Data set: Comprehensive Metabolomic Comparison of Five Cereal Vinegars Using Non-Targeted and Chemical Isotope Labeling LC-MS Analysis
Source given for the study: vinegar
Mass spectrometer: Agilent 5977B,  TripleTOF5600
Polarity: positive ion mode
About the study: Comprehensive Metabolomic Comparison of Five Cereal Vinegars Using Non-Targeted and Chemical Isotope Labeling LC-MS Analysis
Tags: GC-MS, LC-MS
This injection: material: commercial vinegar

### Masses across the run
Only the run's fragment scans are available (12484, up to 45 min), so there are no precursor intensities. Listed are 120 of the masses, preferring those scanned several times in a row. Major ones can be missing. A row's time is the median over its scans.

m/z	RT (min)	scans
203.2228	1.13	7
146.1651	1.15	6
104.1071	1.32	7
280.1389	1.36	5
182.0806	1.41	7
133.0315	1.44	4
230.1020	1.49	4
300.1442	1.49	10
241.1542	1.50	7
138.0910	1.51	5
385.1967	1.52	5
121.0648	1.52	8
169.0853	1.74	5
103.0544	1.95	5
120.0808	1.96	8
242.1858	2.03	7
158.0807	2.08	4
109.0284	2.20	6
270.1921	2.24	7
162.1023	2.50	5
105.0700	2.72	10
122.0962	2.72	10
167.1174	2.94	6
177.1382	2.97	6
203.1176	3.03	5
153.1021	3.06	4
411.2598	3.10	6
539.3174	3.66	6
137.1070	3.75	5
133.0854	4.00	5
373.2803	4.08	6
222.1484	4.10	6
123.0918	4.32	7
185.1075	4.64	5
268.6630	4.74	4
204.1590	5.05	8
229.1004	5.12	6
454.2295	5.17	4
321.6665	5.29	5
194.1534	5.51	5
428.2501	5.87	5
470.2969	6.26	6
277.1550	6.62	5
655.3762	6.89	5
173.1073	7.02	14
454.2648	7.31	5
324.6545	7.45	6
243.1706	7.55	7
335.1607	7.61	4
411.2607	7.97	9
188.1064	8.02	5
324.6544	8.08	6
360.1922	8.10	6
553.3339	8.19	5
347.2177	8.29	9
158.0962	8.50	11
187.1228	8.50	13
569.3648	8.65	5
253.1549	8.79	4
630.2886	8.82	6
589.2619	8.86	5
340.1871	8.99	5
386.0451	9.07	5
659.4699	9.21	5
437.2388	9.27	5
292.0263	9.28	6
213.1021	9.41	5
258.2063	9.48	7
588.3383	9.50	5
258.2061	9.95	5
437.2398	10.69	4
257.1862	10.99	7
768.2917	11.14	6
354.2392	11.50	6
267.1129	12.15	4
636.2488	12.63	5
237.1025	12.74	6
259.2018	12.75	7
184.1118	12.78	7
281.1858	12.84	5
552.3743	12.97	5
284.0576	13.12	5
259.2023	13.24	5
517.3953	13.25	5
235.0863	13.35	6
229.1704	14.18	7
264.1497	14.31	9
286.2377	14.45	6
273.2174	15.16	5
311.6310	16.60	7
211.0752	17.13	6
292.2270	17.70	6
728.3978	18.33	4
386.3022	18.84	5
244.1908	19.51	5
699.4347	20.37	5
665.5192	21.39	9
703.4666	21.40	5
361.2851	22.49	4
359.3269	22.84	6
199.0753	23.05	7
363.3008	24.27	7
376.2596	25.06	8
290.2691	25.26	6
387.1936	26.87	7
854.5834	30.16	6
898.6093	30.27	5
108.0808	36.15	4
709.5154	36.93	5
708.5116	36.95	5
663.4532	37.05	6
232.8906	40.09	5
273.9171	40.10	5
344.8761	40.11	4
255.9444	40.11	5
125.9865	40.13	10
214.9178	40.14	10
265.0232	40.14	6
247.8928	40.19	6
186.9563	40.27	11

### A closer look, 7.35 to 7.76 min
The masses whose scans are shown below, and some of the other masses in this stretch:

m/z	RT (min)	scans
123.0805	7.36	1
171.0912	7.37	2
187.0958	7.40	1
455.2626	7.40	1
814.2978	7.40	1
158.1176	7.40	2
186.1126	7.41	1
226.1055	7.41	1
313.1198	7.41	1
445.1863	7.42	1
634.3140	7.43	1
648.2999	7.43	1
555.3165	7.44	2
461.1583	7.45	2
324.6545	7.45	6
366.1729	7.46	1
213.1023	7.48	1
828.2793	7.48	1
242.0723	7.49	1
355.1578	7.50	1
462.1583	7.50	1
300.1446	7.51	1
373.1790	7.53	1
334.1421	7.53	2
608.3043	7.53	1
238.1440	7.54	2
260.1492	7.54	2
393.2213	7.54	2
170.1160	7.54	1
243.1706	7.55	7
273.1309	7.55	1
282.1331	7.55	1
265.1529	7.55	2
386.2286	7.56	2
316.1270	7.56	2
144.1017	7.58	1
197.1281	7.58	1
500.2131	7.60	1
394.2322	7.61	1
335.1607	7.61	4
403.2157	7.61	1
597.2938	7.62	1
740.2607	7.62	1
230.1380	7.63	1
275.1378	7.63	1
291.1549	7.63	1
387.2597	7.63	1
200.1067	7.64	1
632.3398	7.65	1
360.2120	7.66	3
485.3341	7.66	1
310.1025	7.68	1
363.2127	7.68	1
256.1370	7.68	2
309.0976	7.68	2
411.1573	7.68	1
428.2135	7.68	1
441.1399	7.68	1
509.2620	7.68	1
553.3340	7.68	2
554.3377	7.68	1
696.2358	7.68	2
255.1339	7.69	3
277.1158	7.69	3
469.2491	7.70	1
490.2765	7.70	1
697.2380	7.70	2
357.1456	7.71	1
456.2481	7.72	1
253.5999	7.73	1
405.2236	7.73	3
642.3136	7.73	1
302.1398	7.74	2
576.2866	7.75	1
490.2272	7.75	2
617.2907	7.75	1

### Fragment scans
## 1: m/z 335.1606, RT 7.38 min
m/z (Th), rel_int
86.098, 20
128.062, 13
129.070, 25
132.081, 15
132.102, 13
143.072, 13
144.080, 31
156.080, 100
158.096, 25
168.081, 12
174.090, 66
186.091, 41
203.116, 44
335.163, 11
Ranked ion formulas (unconfirmed): C17H23N2O5+ 0.18. Neutral losses: C8H13NO5 to 132.081. Small ions: 158.096 C11H12N+, 144.080 C10H10N+, 132.081 C9H10N+, 129.070 C10H9+.

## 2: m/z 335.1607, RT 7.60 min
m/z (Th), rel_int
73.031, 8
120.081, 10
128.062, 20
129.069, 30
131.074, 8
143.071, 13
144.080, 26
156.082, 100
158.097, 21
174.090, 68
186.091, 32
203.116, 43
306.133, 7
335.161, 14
Ranked ion formulas (unconfirmed): C17H23N2O5+ 0.22. Small ions: 158.097 C11H12N+, 156.082 C11H10N+, 129.069 C10H9+, 120.081 C8H10N+.

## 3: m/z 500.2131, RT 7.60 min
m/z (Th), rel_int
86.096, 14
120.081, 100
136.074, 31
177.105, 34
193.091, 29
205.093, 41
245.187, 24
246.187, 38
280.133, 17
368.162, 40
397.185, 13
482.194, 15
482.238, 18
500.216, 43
Ion C24H30N5O7+, likely [M+H]+ of C24H29N5O7; structure open. (p = 0.97). Class: Polypeptides.
Peaks: 86.096 = C5H12N+; 120.081 = C8H10N+; 205.093 = C6H13N4O4+; 280.133 = C18H18NO2+; 368.162 = C20H22N3O4+; 397.185 = C21H25N4O4+; 500.216 = C24H30N5O7+ precursor

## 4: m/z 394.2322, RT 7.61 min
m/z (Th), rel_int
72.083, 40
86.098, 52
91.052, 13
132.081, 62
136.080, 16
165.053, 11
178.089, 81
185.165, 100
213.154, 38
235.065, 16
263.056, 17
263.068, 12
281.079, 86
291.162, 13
Small ions: 132.081 C9H10N+.

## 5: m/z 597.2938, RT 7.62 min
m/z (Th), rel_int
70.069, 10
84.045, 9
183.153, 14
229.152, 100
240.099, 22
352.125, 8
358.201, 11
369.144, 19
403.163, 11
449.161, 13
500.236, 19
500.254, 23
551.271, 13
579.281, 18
Neutral losses: H2O to 579.281. Small ions: 84.045 C4H6NO+.

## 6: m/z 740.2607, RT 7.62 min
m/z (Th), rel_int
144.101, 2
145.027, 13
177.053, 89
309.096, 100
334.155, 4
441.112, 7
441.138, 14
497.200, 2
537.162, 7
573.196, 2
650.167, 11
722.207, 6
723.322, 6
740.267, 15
Ion C30H46NO20+, likely [M+NH4]+ of C30H42O20; structure open. (p = 0.97).
Possible structures for C30H42O20 [M+NH4]+ (probability): COc1cc(C=CC(=O)OCC2OC(OC3C(OC4OCC(O)C(O)C4O)COC(OC(CO)C(O)C(O)C=O)C3O)C(O)C2O)ccc1O 14%; COc1cc(C=CC(=O)OCC2OC(OC3C(O)COC(OC4COC(O)C(O)C4O)C3O)C(OC3OCC(O)C(O)C3O)C2O)ccc1O 13%; COc1cc(C=CC(=O)OCC2OC(OC3C(O)COC(OC4COC(OC5COC(O)C(O)C5O)C(O)C4O)C3O)C(O)C2O)ccc1O 7%; COc1cc(C=CC(=O)OCC2OC(OC3C(OC4OCC(OC5OCC(O)C(O)C5O)C(O)C4O)COC(O)C3O)C(O)C2O)ccc1O 3%; other 63%
Peaks: 309.096 = C15H17O7+; 441.138 = C20H25O11+; 650.167 = C26H34O19+•; 740.267 = C30H46NO20+ precursor

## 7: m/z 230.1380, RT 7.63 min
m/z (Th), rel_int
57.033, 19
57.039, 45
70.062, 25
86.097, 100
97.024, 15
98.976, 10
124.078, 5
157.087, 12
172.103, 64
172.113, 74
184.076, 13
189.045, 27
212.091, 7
Tentative composition C11H20NO4+.

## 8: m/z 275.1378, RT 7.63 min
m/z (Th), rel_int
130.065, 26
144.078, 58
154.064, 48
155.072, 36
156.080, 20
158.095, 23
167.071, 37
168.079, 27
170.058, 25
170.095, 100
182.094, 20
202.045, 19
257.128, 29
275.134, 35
Ion C15H19N2O3+, likely [M+H]+ of C15H18N2O3; structure open. (p = 0.80).
Peaks: 130.065 = C9H8N+; 154.064 = C11H8N+; 167.071 = C9H11O3+; 168.079 = C9H12O3+•; 170.095 = C12H12N+; 182.094 = C10H14O3+•; 257.128 = C15H17N2O2+ loss of H2O

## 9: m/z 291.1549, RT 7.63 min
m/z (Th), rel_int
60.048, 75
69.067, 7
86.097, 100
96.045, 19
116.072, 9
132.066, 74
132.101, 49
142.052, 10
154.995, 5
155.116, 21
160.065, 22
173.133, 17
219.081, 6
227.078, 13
Ion C12H23N2O6+, likely [M+H]+ of C12H22N2O6; structure open. (p = 0.96). Class: Carboxylic acids and derivatives.
Peaks: 86.097 = C5H12N+; 96.045 = C5H6NO+; 132.066 = C5H10NO3+; 132.101 = C6H14NO2+; 142.052 = C9H6N2+•; 227.078 = C10H13NO5+•

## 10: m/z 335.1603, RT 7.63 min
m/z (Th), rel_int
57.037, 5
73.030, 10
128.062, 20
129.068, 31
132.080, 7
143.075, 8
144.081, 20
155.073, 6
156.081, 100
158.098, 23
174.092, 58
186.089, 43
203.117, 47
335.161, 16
Small ions: 156.081 C11H10N+, 144.081 C10H10N+.

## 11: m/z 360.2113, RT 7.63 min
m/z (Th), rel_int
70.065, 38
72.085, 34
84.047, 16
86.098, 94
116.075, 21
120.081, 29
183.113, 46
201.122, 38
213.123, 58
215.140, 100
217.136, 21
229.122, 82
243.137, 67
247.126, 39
[M+H]+ of C16H29N3O6; a weak lead is Ile-Glu-Val, CCC(C)C(N)C(=O)NC(CCC(=O)O)C(=O)NC(C(=O)O)C(C)C or something close to it. (p = 0.52).
Possible structures for C16H29N3O6 [M+H]+ (probability): Ile-Glu-Val, CCC(C)C(N)C(=O)NC(CCC(=O)O)C(=O)NC(C(=O)O)C(C)C 31%; Leu-Glu-Val, CC(C)CC(N)C(=O)NC(CCC(=O)O)C(=O)NC(C(=O)O)C(C)C 9%; other 60%
Peaks: 70.065 = C4H8N+; 120.081 = C8H10N+; 183.113 = C9H15N2O2+; 213.123 = C10H17N2O3+; 215.140 = C10H19N2O3+; 229.122 = C15H17O2+; 243.137 = C14H17N3O+•

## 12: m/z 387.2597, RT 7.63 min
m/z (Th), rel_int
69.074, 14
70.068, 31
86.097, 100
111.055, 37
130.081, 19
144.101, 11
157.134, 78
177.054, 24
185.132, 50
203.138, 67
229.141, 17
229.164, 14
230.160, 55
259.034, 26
Tentative composition C18H35N4O5+. (p = 0.57).
Possible structures for C18H34N4O5 [M+H]+ (probability): CC(C)CC(NC(=O)C(C)NC(=O)C(CC(C)C)NC(=O)C(C)N)C(=O)O 7%; CCC(C)C(N)C(=O)NC(C)C(=O)NC(C)C(=O)NC(C(=O)O)C(C)CC 5%; other 88%
Peaks: 86.097 = C5H12N+; 111.055 = C5H7N2O+; 144.101 = C7H14NO2+; 157.134 = C8H17N2O+; 177.054 = C10H9O3+; 185.132 = C14H17+; 203.138 = C9H19N2O3+

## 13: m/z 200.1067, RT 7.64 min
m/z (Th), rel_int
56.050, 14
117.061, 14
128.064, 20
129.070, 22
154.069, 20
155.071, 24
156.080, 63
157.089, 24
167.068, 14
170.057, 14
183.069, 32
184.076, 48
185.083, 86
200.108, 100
Ranked ion formulas (unconfirmed): C13H14NO+ 0.93. The first would be C13H13NO as [M+H]+. Assuming C13H14NO+: assigned ions: 184.076 C12H10NO+, 156.080 C11H10N+, 129.070 C10H9+, 56.050 C3H6N+.

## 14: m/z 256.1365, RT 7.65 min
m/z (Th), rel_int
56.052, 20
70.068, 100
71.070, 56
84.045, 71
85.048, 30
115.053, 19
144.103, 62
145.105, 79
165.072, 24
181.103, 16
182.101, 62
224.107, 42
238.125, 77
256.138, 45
Tentative composition C12H19N2O4+. What was isolated is the M+1 isotope of that ion.

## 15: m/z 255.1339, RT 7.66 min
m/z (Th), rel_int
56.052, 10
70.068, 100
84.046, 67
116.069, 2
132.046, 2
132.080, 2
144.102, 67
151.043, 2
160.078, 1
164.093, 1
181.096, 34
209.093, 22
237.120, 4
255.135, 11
Neutral losses: C2H6O to 209.093. Small ions: 144.102 C7H14NO2+.

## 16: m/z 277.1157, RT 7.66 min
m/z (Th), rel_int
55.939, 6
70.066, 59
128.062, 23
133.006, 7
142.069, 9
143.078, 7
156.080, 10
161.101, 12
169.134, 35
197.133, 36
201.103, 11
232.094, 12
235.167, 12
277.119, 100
Neutral losses: CH3NO to 232.094. Small ions: 169.134 C9H17N2O+, 70.066 C4H8N+.

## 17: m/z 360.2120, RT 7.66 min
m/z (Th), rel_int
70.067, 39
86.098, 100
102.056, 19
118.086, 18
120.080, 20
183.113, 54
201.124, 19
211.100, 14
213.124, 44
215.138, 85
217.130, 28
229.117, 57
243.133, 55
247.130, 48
[M+H]+ of C16H29N3O6; a weak lead is Ile-Glu-Val, CCC(C)C(N)C(=O)NC(CCC(=O)O)C(=O)NC(C(=O)O)C(C)C or something close to it. (p = 0.52).
Possible structures for C16H29N3O6 [M+H]+ (probability): Ile-Glu-Val, CCC(C)C(N)C(=O)NC(CCC(=O)O)C(=O)NC(C(=O)O)C(C)C 31%; Leu-Glu-Val, CC(C)CC(N)C(=O)NC(CCC(=O)O)C(=O)NC(C(=O)O)C(C)C 9%; other 60%
Peaks: 86.098 = C5H12N+; 118.086 = C5H12NO2+; 120.080 = C8H10N+; 183.113 = C9H15N2O2+; 201.124 = C9H17N2O3+; 211.100 = C14H13NO+•; 213.124 = C10H17N2O3+; 215.138 = C10H19N2O3+; 229.117 = C10H17N2O4+; 243.133 = C11H19N2O4+; 247.130 = C10H19N2O5+

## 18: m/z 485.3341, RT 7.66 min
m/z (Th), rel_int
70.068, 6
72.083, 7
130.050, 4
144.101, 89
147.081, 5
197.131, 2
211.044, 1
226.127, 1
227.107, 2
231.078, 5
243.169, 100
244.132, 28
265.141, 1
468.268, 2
The ion at 243.169 would be the monomer if this is a proton-bound dimer. Ranked ion formulas (unconfirmed): C22H50N2O7P+ 0.16.

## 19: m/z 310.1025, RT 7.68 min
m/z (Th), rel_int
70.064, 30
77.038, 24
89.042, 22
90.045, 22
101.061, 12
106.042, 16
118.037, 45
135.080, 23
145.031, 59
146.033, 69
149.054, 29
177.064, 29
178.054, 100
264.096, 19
Neutral losses: CH2O2 to 264.096. Small ions: 101.061 C5H9O2+, 77.038 C6H5+, 70.064 C4H8N+.

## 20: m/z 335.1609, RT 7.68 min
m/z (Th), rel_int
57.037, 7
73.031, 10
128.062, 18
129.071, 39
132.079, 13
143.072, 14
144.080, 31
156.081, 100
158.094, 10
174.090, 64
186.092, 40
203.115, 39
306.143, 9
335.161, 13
Small ions: 156.081 C11H10N+, 144.080 C10H10N+, 129.071 C10H9+.

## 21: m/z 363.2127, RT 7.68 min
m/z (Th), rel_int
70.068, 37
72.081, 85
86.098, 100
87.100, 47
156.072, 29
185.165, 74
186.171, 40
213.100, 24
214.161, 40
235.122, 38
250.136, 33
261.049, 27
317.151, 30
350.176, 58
Tentative composition C16H32N3O4S+. What was isolated is the M+1 isotope of that ion. (p = 0.71)

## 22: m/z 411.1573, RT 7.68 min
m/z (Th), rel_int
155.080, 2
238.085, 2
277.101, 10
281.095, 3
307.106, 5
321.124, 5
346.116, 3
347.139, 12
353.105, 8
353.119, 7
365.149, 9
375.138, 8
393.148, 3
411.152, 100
Neutral losses: H2O to 393.148, 2 H2O to 375.138.

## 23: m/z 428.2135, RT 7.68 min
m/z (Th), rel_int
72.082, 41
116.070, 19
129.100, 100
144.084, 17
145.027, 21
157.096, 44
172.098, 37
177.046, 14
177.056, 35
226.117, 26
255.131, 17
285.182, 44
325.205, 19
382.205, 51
Small ions: 116.070 C5H10NO2+, 72.082 C4H10N+.

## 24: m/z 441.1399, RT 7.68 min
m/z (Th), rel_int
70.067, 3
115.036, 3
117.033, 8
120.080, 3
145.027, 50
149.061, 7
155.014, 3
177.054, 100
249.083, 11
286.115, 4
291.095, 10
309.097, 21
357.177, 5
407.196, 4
Tentative composition C20H25O11+. May be an in-source fragment. (p = 0.83).
Peaks: 117.033 = C8H5O+; 145.027 = C9H5O2+; 177.054 = C10H9O3+; 309.097 = C15H17O7+

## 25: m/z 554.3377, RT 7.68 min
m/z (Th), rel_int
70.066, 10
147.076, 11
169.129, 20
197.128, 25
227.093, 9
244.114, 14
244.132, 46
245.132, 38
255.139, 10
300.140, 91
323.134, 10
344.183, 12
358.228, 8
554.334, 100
Ion C26H45N6O7+, likely [M+H]+ of C26H44N6O7; structure open. (p = 0.89) Class: Polypeptides. What was isolated is the M+1 isotope of that ion.

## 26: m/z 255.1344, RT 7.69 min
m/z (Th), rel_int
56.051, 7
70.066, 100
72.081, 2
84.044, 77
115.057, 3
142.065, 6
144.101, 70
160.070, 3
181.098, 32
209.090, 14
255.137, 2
Likely CCOC(=O)C1CCCN1C(=O)C1CCC(=O)N1 or a close isomer (C12H18N2O4, [M+H]+). (p = 0.72). Class: Carboxylic acids and derivatives.
Peaks: 70.066 = C4H8N+; 84.044 = C4H6NO+; 142.065 = C10H8N+; 144.101 = C7H14NO2+; 181.098 = C9H13N2O2+ loss of C3H6O2; 255.137 = C12H19N2O4+ precursor

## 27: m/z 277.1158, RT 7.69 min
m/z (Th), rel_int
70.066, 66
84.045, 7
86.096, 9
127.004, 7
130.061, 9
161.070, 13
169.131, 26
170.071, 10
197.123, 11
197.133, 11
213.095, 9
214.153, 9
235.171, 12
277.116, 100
[M+Na]+ of C12H18N2O4; a weak lead is CCOC(=O)C1CCCN1C(=O)C1CCC(=O)N1 or something close to it. Another ion of the same compound would help confirm this. (p = 0.66).
Peaks: 70.066 = C4H8N+; 84.045 = C4H6NO+; 86.096 = C5H12N+; 161.070 = C9H9N2O+; 170.071 = C10H11NaO+•; 277.116 = C12H18N2NaO4+ precursor

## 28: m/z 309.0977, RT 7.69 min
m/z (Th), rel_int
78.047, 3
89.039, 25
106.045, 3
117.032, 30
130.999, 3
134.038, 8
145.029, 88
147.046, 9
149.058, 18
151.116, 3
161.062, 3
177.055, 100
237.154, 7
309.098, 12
Ion C15H17O7+, likely [M+H]+ of C15H16O7; structure open. (p = 0.85). Class: Cinnamic acids and derivatives.
Peaks: 89.039 = C7H5+; 117.032 = C8H5O+; 145.029 = C9H5O2+; 177.055 = C10H9O3+; 309.098 = C15H17O7+ precursor

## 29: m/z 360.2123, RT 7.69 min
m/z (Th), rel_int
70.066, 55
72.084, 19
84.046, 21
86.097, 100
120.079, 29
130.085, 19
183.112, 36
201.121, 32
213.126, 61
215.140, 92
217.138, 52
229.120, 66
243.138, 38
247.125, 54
[M+H]+ of C16H29N3O6; a weak lead is Ile-Glu-Val, CCC(C)C(N)C(=O)NC(CCC(=O)O)C(=O)NC(C(=O)O)C(C)C or something close to it. (p = 0.52).
Possible structures for C16H29N3O6 [M+H]+ (probability): Ile-Glu-Val, CCC(C)C(N)C(=O)NC(CCC(=O)O)C(=O)NC(C(=O)O)C(C)C 31%; Leu-Glu-Val, CC(C)CC(N)C(=O)NC(CCC(=O)O)C(=O)NC(C(=O)O)C(C)C 9%; other 60%
Peaks: 70.066 = C4H8N+; 86.097 = C5H12N+; 130.085 = C6H12NO2+; 183.112 = C9H15N2O2+; 215.140 = C10H19N2O3+; 229.120 = C10H17N2O4+; 243.138 = C14H17N3O+•

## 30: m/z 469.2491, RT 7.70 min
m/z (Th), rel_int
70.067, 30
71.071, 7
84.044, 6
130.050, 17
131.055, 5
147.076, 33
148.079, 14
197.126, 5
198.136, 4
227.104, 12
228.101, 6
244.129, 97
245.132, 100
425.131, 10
Ion C21H34N5O7+, likely [M+H]+ of C21H33N5O7; structure open. What was isolated is the M+1 isotope of that ion. (p = 0.82)

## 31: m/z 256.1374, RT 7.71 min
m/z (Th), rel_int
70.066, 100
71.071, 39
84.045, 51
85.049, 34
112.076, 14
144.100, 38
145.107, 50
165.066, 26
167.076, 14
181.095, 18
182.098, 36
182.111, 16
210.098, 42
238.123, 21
The ion is C12H19N2O4+. What was isolated is the M+1 isotope of that ion.

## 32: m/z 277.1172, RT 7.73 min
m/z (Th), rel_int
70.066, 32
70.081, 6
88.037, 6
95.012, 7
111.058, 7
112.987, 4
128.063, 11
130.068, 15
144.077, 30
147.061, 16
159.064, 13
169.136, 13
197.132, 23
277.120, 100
Small ions: 70.066 C4H8N+.

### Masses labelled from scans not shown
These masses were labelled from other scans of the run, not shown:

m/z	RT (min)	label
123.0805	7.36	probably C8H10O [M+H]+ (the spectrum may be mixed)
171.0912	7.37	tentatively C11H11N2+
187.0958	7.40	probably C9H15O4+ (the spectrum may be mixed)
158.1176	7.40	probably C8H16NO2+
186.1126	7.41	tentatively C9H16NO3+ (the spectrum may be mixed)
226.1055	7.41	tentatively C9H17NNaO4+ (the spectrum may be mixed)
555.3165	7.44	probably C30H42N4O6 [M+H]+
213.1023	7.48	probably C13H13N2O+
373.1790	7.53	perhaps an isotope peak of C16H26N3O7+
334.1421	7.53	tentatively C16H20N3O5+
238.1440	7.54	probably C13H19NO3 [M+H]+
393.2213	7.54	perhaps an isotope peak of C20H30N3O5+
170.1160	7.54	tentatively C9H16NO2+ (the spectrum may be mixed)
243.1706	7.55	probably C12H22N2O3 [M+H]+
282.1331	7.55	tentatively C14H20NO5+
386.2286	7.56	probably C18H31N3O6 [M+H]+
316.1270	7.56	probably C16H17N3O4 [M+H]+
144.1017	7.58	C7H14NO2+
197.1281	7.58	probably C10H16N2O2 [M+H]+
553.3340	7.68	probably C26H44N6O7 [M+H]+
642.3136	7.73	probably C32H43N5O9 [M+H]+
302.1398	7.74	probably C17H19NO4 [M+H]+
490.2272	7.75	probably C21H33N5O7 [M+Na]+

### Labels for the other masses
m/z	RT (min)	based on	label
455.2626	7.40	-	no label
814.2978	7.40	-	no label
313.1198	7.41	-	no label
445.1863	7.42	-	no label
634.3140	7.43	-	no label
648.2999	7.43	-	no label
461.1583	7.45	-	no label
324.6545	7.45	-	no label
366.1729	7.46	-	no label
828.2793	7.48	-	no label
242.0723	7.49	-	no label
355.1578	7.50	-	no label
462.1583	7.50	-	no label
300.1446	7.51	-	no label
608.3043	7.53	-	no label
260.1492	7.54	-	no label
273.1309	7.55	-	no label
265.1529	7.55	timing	probably [M+Na]+ of the molecule that gives 243.1706 (C12H22N2O3)
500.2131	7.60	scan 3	probably C24H29N5O7 [M+H]+
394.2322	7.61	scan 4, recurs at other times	no label (perhaps background, or a peak's tail)
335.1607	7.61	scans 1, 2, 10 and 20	no label
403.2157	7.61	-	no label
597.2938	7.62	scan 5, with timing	probably [M+2Na-H]+ of the molecule that gives 553.3340 (C26H44N6O7)
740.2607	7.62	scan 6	probably C30H42O20 [M+NH4]+
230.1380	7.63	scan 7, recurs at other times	tentatively C11H20NO4+ (perhaps background, or a peak's tail)
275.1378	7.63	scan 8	probably C15H18N2O3 [M+H]+
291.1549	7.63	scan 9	probably C12H22N2O6 [M+H]+
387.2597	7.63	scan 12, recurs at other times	tentatively C18H35N4O5+ (perhaps background, or a peak's tail)
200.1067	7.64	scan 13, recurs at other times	no label (perhaps background, or a peak's tail)
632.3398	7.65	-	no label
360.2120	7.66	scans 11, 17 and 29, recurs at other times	tentatively Ile-Glu-Val or an isomer, C16H29N3O6 [M+H]+ (perhaps background, or a peak's tail)
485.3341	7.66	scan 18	no label
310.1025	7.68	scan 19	no label
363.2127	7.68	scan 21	perhaps an isotope peak of C16H32N3O4S+
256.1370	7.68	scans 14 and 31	perhaps an isotope peak of C12H19N2O4+
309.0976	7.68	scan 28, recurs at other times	probably C15H16O7 [M+H]+ (perhaps background, or a peak's tail)
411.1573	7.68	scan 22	no label
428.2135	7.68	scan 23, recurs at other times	no label (perhaps background, or a peak's tail)
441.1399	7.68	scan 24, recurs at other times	tentatively C20H25O11+ (perhaps background, or a peak's tail)
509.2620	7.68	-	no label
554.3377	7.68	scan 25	perhaps an isotope peak of C26H45N6O7+
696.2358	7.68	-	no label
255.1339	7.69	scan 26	likely CCOC(=O)C1CCCN1C(=O)C1CCC(=O)N1 or an isomer, C12H18N2O4 [M+H]+
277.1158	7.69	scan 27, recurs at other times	tentatively CCOC(=O)C1CCCN1C(=O)C1CCC(=O)N1 or an isomer, C12H18N2O4 [M+Na]+ (perhaps background, or a peak's tail)
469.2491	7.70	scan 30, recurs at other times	perhaps an isotope peak of C21H34N5O7+ (perhaps background, or a peak's tail)
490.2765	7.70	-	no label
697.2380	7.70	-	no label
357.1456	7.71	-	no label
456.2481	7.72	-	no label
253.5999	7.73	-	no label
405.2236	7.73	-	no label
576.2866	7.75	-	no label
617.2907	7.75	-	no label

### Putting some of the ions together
- At 7.55 min, 2 masses probably come from one molecule, C12H22N2O3: 243.1706 [M+H]+ and 265.1529 [M+Na]+.
- At 7.68 min, 2 masses probably come from one molecule, C26H44N6O7: 553.3340 [M+H]+ and 597.2938 [M+2Na-H]+.